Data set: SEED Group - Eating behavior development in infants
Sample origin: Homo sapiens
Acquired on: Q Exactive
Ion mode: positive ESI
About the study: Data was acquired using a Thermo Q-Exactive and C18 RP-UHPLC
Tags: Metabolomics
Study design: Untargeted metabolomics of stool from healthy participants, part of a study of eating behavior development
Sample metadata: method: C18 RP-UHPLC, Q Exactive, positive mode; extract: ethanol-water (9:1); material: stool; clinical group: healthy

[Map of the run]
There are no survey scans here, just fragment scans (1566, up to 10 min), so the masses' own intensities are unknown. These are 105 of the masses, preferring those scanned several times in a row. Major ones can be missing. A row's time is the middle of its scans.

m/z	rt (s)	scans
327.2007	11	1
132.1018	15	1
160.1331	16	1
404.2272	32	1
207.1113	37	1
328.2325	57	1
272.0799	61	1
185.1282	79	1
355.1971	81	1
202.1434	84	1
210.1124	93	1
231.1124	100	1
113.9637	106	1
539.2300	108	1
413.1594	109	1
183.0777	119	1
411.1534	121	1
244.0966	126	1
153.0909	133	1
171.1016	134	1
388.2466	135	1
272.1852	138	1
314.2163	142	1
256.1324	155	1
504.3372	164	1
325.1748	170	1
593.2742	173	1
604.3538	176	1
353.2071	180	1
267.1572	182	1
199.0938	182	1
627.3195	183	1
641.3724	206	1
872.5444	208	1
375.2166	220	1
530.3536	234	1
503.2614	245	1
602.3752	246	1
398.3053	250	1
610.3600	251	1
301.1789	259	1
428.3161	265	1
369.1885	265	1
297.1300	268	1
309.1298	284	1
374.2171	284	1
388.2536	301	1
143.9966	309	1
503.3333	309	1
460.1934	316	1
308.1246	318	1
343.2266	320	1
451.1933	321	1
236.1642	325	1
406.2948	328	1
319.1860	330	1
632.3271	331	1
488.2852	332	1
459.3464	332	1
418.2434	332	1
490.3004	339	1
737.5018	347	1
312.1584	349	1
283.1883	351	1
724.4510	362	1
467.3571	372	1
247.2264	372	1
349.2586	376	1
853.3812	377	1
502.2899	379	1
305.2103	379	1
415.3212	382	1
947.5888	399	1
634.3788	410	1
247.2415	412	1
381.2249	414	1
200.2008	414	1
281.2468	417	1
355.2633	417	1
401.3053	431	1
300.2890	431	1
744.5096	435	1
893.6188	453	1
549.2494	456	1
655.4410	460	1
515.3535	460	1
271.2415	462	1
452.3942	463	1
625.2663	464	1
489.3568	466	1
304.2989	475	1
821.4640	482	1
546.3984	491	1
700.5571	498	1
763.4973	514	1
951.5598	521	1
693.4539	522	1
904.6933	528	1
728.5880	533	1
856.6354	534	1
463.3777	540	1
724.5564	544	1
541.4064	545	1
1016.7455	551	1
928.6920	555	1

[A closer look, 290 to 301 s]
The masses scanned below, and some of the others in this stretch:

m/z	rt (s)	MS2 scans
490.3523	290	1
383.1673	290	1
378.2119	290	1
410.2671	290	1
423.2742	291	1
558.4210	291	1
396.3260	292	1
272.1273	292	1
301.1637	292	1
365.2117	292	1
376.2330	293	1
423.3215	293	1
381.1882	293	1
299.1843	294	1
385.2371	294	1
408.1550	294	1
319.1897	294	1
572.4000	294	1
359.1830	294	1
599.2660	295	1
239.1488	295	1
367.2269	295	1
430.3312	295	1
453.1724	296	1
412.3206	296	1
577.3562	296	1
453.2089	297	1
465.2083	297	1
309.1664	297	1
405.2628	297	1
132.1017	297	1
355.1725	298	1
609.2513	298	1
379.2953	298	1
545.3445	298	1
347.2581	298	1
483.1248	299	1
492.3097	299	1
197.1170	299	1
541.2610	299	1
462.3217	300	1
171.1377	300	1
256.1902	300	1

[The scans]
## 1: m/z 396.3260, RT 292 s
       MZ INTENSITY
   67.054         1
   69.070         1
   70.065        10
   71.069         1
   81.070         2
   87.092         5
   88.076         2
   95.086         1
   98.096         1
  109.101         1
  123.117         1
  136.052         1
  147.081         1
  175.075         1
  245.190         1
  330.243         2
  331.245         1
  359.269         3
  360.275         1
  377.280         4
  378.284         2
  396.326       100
Ion formula probably C27H42NO+.

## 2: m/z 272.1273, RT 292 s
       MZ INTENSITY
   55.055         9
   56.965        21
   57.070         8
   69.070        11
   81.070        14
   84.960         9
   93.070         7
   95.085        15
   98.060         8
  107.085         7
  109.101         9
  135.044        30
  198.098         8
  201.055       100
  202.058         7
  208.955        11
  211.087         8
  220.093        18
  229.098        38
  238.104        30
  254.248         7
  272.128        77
Ion formula probably C16H18NO3+.
Fragment ions:
- 55.055 C4H7+
- 57.070 C4H9+
- 69.070 C5H9+
- 81.070 C6H9+
- 93.070 C7H9+
- 95.085 C7H11+
- 98.060 C5H8NO+
- 107.085 C8H11+
- 109.101 C8H13+
- 135.044 C8H7O2+
- 201.055 C12H9O3+ loss of C4H9N
- 272.128 C16H18NO3+ precursor

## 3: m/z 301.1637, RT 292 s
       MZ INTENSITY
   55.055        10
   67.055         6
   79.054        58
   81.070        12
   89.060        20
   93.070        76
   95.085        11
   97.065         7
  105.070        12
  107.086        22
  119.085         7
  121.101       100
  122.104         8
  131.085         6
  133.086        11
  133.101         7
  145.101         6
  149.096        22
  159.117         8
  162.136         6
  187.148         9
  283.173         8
Ion C15H25O6+, likely [M+H]+ of C15H24O6; structure open.
Fragment ions:
- 55.055 C4H7+
- 67.055 C5H7+
- 79.054 C6H7+
- 81.070 C6H9+
- 89.060 C4H9O2+
- 93.070 C7H9+
- 95.085 C7H11+
- 97.065 C6H9O+
- 105.070 C8H9+
- 107.086 C8H11+
- 119.085 C9H11+
- 131.085 C10H11+
- 145.101 C11H13+
- 149.096 C10H13O+
- 159.117 C12H15+
- 187.148 C14H19+

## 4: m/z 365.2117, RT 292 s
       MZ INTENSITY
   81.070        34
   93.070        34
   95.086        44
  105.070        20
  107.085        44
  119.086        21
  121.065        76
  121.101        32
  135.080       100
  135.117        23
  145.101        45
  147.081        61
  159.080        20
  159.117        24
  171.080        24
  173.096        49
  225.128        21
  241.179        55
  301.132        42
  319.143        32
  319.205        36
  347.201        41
Composition C24H29O3+; not identified further. A better scan would help confirm this.
Fragment ions:
- 81.070 C6H9+
- 93.070 C7H9+
- 95.086 C7H11+
- 105.070 C8H9+
- 107.085 C8H11+
- 119.086 C9H11+
- 121.065 C8H9O+
- 135.080 C9H11O+
- 135.117 C10H15+
- 145.101 C11H13+
- 147.081 C10H11O+
- 159.080 C11H11O+
- 159.117 C12H15+
- 171.080 C12H11O+
- 173.096 C12H13O+
- 225.128 C16H17O+
- 319.205 C23H27O+ loss of CH2O2
- 347.201 C24H27O2+ loss of H2O

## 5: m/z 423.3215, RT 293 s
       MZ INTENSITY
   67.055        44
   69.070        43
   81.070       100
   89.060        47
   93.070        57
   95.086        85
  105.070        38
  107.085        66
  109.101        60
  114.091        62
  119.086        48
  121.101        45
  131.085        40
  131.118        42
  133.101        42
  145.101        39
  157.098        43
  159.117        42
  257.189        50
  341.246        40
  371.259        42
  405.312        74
Ion formula probably C24H43N2O4+.
Fragment ions:
- 67.055 C5H7+
- 69.070 C5H9+
- 81.070 C6H9+
- 93.070 C7H9+
- 95.086 C7H11+
- 105.070 C8H9+
- 107.085 C8H11+
- 109.101 C8H13+
- 114.091 C6H12NO+
- 119.086 C9H11+
- 131.085 C10H11+
- 131.118 C6H15N2O+
- 145.101 C11H13+
- 159.117 C12H15+
- 341.246 C23H33O2+
- 405.312 C24H41N2O3+ loss of H2O

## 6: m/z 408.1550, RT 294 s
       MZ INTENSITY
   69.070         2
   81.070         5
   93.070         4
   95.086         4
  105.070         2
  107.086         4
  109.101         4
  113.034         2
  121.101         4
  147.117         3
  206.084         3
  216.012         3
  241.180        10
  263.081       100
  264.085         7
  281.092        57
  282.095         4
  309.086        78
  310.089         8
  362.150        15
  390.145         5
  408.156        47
Ion C22H22N3O5+, likely [M+H]+ of C22H21N3O5; structure open.
Candidates for C22H21N3O5 [M+H]+, with the chance of each:
- 23% CC(C)C(NC(=O)c1cc2c([nH]c3ccccc32)c(-c2ccc(CO)o2)n1)C(=O)O (in silico)
- 77% not listed
Fragment ions:
- 81.070 C6H9+
- 95.086 C7H11+
- 263.081 C16H11N2O2+
- 281.092 C16H13N2O3+
- 309.086 C17H13N2O4+ loss of C5H9NO
- 362.150 C21H20N3O3+ loss of CH2O2
- 390.145 C22H20N3O4+ loss of H2O
- 408.156 C22H22N3O5+ precursor

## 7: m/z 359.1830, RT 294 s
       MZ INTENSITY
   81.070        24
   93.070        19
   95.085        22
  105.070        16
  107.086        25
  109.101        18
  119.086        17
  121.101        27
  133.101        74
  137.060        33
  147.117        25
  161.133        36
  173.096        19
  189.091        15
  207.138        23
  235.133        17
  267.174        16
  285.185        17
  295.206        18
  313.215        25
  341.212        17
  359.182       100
Ion formula probably C19H28NaO5+.
Fragment ions:
- 81.070 C6H9+
- 93.070 C7H9+
- 95.085 C7H11+
- 105.070 C8H9+
- 107.086 C8H11+
- 109.101 C8H13+
- 119.086 C9H11+
- 137.060 C8H9O2+
- 147.117 C11H15+
- 161.133 C12H17+
- 173.096 C12H13O+
- 189.091 C12H13O2+
- 207.138 C13H19O2+
- 235.133 C14H19O3+
- 267.174 C19H23O+
- 285.185 C19H25O2+
- 359.182 C19H28NaO5+ precursor

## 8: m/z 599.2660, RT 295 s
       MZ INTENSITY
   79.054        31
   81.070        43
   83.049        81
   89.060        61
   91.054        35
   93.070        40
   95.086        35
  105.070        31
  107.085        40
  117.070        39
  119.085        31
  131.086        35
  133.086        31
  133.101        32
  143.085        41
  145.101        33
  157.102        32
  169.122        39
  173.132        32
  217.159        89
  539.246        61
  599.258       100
Losses from the precursor: C2H4O2 to 539.246. Fragments with one fitting formula: 173.132 C13H17+, 157.102 C12H13+, 145.101 C11H13+, 143.085 C11H11+, 131.086 C10H11+, 119.085 C9H11+, 117.070 C9H9+, 107.085 C8H11+, 105.070 C8H9+, 95.086 C7H11+, 93.070 C7H9+, 91.054 C7H7+, 89.060 C4H9O2+, 83.049 C5H7O+, 81.070 C6H9+, 79.054 C6H7+. Commonly read as 91.054 (benzyl or tropylium), 89.060 (polyethylene glycol unit), though other structures fit. Candidate ion formulas, none certain: C24H43N2O15+ 0.34. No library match.

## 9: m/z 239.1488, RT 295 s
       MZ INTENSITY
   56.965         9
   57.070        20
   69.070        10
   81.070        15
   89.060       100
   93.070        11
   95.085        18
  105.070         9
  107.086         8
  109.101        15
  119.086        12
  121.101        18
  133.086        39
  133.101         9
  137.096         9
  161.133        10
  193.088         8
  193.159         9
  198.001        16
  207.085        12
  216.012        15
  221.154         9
Ion formula probably C10H23O6+.
Candidates for C10H22O6 [M+H]+, with the chance of each:
- 22% pentaethylene glycol, OCCOCCOCCOCCOCCO
- 78% not listed
Fragment ions:
- 57.070 C4H9+
- 69.070 C5H9+
- 81.070 C6H9+
- 89.060 C4H9O2+
- 93.070 C7H9+
- 95.085 C7H11+
- 105.070 C8H9+
- 107.086 C8H11+
- 109.101 C8H13+
- 119.086 C9H11+
- 137.096 C9H13O+

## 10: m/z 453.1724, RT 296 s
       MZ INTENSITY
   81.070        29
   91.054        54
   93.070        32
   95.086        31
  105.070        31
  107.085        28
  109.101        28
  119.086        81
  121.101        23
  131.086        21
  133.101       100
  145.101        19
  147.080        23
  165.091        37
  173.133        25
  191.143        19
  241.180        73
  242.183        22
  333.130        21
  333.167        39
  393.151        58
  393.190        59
Losses from the precursor: C2H4O2 to 393.151. Fragments with one fitting formula: 173.133 C13H17+, 145.101 C11H13+, 131.086 C10H11+, 119.086 C9H11+, 109.101 C8H13+, 107.085 C8H11+, 105.070 C8H9+, 95.086 C7H11+, 93.070 C7H9+, 91.054 C7H7+, 81.070 C6H9+. Commonly read as 91.054 (benzyl or tropylium), though other structures fit. Candidate ion formulas, none certain: C20H30NaO10+ 0.13. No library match.

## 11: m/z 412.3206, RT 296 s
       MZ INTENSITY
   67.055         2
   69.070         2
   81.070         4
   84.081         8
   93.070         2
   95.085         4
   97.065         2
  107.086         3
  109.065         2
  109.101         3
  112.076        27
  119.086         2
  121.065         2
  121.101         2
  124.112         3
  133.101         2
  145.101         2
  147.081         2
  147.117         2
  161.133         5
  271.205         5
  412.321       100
Composition C27H42NO2+; not identified further.
Fragment ions:
- 67.055 C5H7+
- 69.070 C5H9+
- 81.070 C6H9+
- 84.081 C5H10N+
- 93.070 C7H9+
- 95.085 C7H11+
- 97.065 C6H9O+
- 107.086 C8H11+
- 109.065 C7H9O+
- 109.101 C8H13+
- 112.076 C6H10NO+
- 119.086 C9H11+
- 121.065 C8H9O+
- 124.112 C8H14N+
- 145.101 C11H13+
- 147.081 C10H11O+
- 147.117 C11H15+
- 161.133 C12H17+
- 271.205 C19H27O+
- 412.321 C27H42NO2+ precursor

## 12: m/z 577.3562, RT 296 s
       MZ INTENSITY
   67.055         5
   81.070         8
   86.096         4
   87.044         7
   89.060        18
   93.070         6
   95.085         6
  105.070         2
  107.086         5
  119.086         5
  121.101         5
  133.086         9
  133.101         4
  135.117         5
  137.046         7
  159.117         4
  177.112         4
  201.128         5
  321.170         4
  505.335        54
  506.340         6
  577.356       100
Fragments with one fitting formula: 159.117 C12H15+, 135.117 C10H15+, 119.086 C9H11+, 107.086 C8H11+, 95.085 C7H11+, 93.070 C7H9+, 89.060 C4H9O2+, 87.044 C4H7O2+, 86.096 C5H12N+, 81.070 C6H9+, 67.055 C5H7+. Commonly read as 89.060 (polyethylene glycol unit), though other structures fit. No formula scored well. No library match.

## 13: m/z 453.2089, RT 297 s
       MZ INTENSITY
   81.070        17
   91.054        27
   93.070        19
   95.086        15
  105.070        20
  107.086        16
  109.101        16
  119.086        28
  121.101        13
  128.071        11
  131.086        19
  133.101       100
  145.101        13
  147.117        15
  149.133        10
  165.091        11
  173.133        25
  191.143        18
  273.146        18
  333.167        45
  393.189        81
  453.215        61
Losses from the precursor: C2H4O2 to 393.189, C6H12O6 to 273.146. Fragments with one fitting formula: 173.133 C13H17+, 149.133 C11H17+, 147.117 C11H15+, 145.101 C11H13+, 131.086 C10H11+, 128.071 C6H10NO2+, 119.086 C9H11+, 109.101 C8H13+, 107.086 C8H11+, 105.070 C8H9+, 95.086 C7H11+, 93.070 C7H9+, 91.054 C7H7+, 81.070 C6H9+. Commonly read as 91.054 (benzyl or tropylium), though other structures fit. No formula scored well. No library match.

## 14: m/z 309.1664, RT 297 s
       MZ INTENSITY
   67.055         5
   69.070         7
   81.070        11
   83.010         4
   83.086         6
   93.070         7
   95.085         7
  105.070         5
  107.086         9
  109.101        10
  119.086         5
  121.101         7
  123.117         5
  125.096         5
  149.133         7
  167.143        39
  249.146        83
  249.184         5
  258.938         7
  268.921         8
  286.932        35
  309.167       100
Ion formula probably C15H26NaO5+.
Fragment ions:
- 67.055 C5H7+
- 69.070 C5H9+
- 81.070 C6H9+
- 83.010 C2H4NaO2+
- 83.086 C6H11+
- 93.070 C7H9+
- 95.085 C7H11+
- 105.070 C8H9+
- 107.086 C8H11+
- 109.101 C8H13+
- 119.086 C9H11+
- 123.117 C9H15+
- 125.096 C8H13O+
- 149.133 C11H17+
- 167.143 C11H19O+
- 249.146 C13H22NaO3+ loss of C2H4O2
- 309.167 C15H26NaO5+ precursor

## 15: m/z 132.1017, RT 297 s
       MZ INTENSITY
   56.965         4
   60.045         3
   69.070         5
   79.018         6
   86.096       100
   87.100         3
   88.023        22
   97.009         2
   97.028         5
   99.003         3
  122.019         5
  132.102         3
Tentatively Leucine, CC(C)CC(N)C(=O)O or a related isomer (C6H13NO2, [M+H]+).
Fragment ions:
- 69.070 C5H9+ loss of CH5NO2
- 86.096 C5H12N+ loss of CH2O2
- 132.102 C6H14NO2+ precursor

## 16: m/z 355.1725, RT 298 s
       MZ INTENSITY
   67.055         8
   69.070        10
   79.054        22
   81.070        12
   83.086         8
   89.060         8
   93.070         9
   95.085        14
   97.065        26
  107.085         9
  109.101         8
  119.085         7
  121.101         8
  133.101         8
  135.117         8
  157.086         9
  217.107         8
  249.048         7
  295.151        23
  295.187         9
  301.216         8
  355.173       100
Ion C16H28NaO7+, likely [M+Na]+ of C16H28O7; structure open.
Fragment ions:
- 67.055 C5H7+
- 69.070 C5H9+
- 79.054 C6H7+
- 81.070 C6H9+
- 83.086 C6H11+
- 89.060 C4H9O2+
- 93.070 C7H9+
- 95.085 C7H11+
- 97.065 C6H9O+
- 107.085 C8H11+
- 109.101 C8H13+
- 119.085 C9H11+
- 135.117 C10H15+
- 157.086 C8H13O3+
- 217.107 C10H17O5+
- 295.151 C14H24NaO5+ loss of C2H4O2
- 355.173 C16H28NaO7+ precursor

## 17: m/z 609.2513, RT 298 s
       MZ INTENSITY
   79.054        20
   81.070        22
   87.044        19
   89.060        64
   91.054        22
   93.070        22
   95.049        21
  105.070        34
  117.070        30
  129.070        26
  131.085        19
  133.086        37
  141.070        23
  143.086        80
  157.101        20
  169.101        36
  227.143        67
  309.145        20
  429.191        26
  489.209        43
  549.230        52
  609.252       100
Ion C28H42NaO13+, likely [M+Na]+ of C28H42O13; structure open.
Fragment ions:
- 79.054 C6H7+
- 81.070 C6H9+
- 87.044 C4H7O2+
- 89.060 C4H9O2+
- 91.054 C7H7+
- 93.070 C7H9+
- 95.049 C6H7O+
- 105.070 C8H9+
- 117.070 C9H9+
- 129.070 C10H9+
- 131.085 C10H11+
- 141.070 C11H9+
- 143.086 C11H11+
- 157.101 C12H13+
- 169.101 C13H13+
- 227.143 C16H19O+
- 309.145 C18H22NaO3+
- 429.191 C22H30NaO7+
- 489.209 C24H34NaO9+
- 549.230 C26H38NaO11+ loss of C2H4O2
- 609.252 C28H42NaO13+ precursor

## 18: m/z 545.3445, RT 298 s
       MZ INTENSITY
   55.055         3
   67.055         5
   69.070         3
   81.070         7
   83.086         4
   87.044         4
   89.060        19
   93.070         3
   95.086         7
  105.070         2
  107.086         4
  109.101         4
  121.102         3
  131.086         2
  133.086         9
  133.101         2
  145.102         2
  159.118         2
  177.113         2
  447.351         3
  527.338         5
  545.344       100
Ion C30H50NaO7+, likely [M+Na]+ of C30H50O7; structure open. A better scan would help confirm this.
Fragment ions:
- 55.055 C4H7+
- 67.055 C5H7+
- 69.070 C5H9+
- 81.070 C6H9+
- 83.086 C6H11+
- 87.044 C4H7O2+
- 93.070 C7H9+
- 95.086 C7H11+
- 105.070 C8H9+
- 107.086 C8H11+
- 109.101 C8H13+
- 131.086 C10H11+
- 145.102 C11H13+
- 545.344 C30H50NaO7+ precursor

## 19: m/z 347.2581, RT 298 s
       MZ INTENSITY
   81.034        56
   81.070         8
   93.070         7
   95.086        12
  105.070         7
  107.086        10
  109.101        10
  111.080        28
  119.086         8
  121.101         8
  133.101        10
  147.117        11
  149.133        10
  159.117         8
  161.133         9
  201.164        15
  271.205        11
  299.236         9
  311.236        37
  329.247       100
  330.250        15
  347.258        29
Ion C22H35O3+, likely [M+H]+ of C22H34O3; structure open.
Fragment ions:
- 81.034 C5H5O+
- 81.070 C6H9+
- 93.070 C7H9+
- 95.086 C7H11+
- 105.070 C8H9+
- 107.086 C8H11+
- 109.101 C8H13+
- 111.080 C7H11O+
- 119.086 C9H11+
- 147.117 C11H15+
- 149.133 C11H17+
- 159.117 C12H15+
- 161.133 C12H17+
- 201.164 C15H21+
- 271.205 C19H27O+ loss of C3H8O2
- 299.236 C21H31O+ loss of CH4O2
- 311.236 C22H31O+ loss of 2 H2O
- 329.247 C22H33O2+ loss of H2O
- 347.258 C22H35O3+ precursor

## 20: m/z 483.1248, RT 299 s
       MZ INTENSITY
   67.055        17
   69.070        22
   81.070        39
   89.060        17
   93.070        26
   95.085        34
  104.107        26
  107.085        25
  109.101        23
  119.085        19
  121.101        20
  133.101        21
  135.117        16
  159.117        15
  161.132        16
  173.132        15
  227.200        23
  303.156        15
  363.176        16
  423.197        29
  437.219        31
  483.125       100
Fragments with one fitting formula: 173.132 C13H17+, 161.132 C12H17+, 159.117 C12H15+, 135.117 C10H15+, 119.085 C9H11+, 109.101 C8H13+, 107.085 C8H11+, 104.107 C5H14NO+, 95.085 C7H11+, 93.070 C7H9+, 89.060 C4H9O2+, 81.070 C6H9+, 69.070 C5H9+, 67.055 C5H7+. Commonly read as 104.107 (choline), 89.060 (polyethylene glycol unit), though other structures fit. No formula scored well. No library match.

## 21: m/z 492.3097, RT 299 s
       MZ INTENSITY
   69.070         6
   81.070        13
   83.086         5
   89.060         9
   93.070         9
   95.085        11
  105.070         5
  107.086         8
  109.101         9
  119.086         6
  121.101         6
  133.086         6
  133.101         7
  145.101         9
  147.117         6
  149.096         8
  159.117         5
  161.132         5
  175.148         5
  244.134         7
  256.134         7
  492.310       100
Fragments with one fitting formula: 161.132 C12H17+, 159.117 C12H15+, 147.117 C11H15+, 145.101 C11H13+, 119.086 C9H11+, 109.101 C8H13+, 107.086 C8H11+, 105.070 C8H9+, 95.085 C7H11+, 93.070 C7H9+, 89.060 C4H9O2+, 83.086 C6H11+, 81.070 C6H9+, 69.070 C5H9+. Commonly read as 89.060 (polyethylene glycol unit), though other structures fit. Candidate ion formulas, none certain: C24H47NO7P+ 0.10. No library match. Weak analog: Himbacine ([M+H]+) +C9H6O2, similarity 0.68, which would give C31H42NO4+.

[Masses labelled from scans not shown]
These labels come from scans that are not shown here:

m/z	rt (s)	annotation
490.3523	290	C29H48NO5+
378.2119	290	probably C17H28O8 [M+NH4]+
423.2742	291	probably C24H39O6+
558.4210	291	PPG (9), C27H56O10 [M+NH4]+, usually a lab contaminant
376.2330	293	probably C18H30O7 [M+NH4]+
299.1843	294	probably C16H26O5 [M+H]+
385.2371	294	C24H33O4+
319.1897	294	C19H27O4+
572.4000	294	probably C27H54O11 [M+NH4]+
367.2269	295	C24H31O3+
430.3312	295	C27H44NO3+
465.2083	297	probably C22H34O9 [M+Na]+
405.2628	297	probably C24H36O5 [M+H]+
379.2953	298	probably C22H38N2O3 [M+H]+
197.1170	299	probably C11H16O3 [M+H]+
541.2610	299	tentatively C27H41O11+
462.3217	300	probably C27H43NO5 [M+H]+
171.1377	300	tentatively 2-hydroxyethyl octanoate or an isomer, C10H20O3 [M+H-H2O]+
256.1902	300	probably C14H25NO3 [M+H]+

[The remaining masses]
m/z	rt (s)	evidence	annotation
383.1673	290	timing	probably [M+Na]+ of the molecule that gives 378.2119 (C17H28O8)
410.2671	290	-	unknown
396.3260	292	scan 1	tentatively C27H42NO+
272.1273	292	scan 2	tentatively C16H18NO3+
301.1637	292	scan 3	probably C15H24O6 [M+H]+
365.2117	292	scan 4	probably C24H29O3+
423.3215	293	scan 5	tentatively C24H43N2O4+
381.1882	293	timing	probably [M+Na]+ of the molecule that gives 376.2330 (C18H30O7)
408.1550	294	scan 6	probably C22H21N3O5 [M+H]+
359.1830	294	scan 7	tentatively C19H28NaO5+
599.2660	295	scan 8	unknown
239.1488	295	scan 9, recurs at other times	tentatively C10H23O6+ (perhaps background, or a peak's tail)
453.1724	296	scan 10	unknown
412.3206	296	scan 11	C27H42NO2+
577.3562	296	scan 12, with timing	probably [M+Na]+ of the molecule that gives 572.4000 (C27H54O11)
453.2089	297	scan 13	unknown
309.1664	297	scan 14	tentatively C15H26NaO5+
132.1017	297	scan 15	tentatively Leucine or an isomer, C6H13NO2 [M+H]+
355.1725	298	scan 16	probably C16H28O7 [M+Na]+
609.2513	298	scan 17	probably C28H42O13 [M+Na]+
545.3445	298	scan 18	probably C30H50O7 [M+Na]+
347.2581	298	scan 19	probably C22H34O3 [M+H]+
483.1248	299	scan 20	unknown
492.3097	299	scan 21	unknown

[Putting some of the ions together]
- At 290 s, 2 masses probably come from one molecule, C17H28O8: 378.2119 [M+NH4]+ and 383.1673 [M+Na]+.
- At 293 s, 2 masses probably come from one molecule, C18H30O7: 376.2330 [M+NH4]+ and 381.1882 [M+Na]+.
- At 294 s, 2 masses probably come from one molecule, C27H54O11: 572.4000 [M+NH4]+ and 577.3562 [M+Na]+.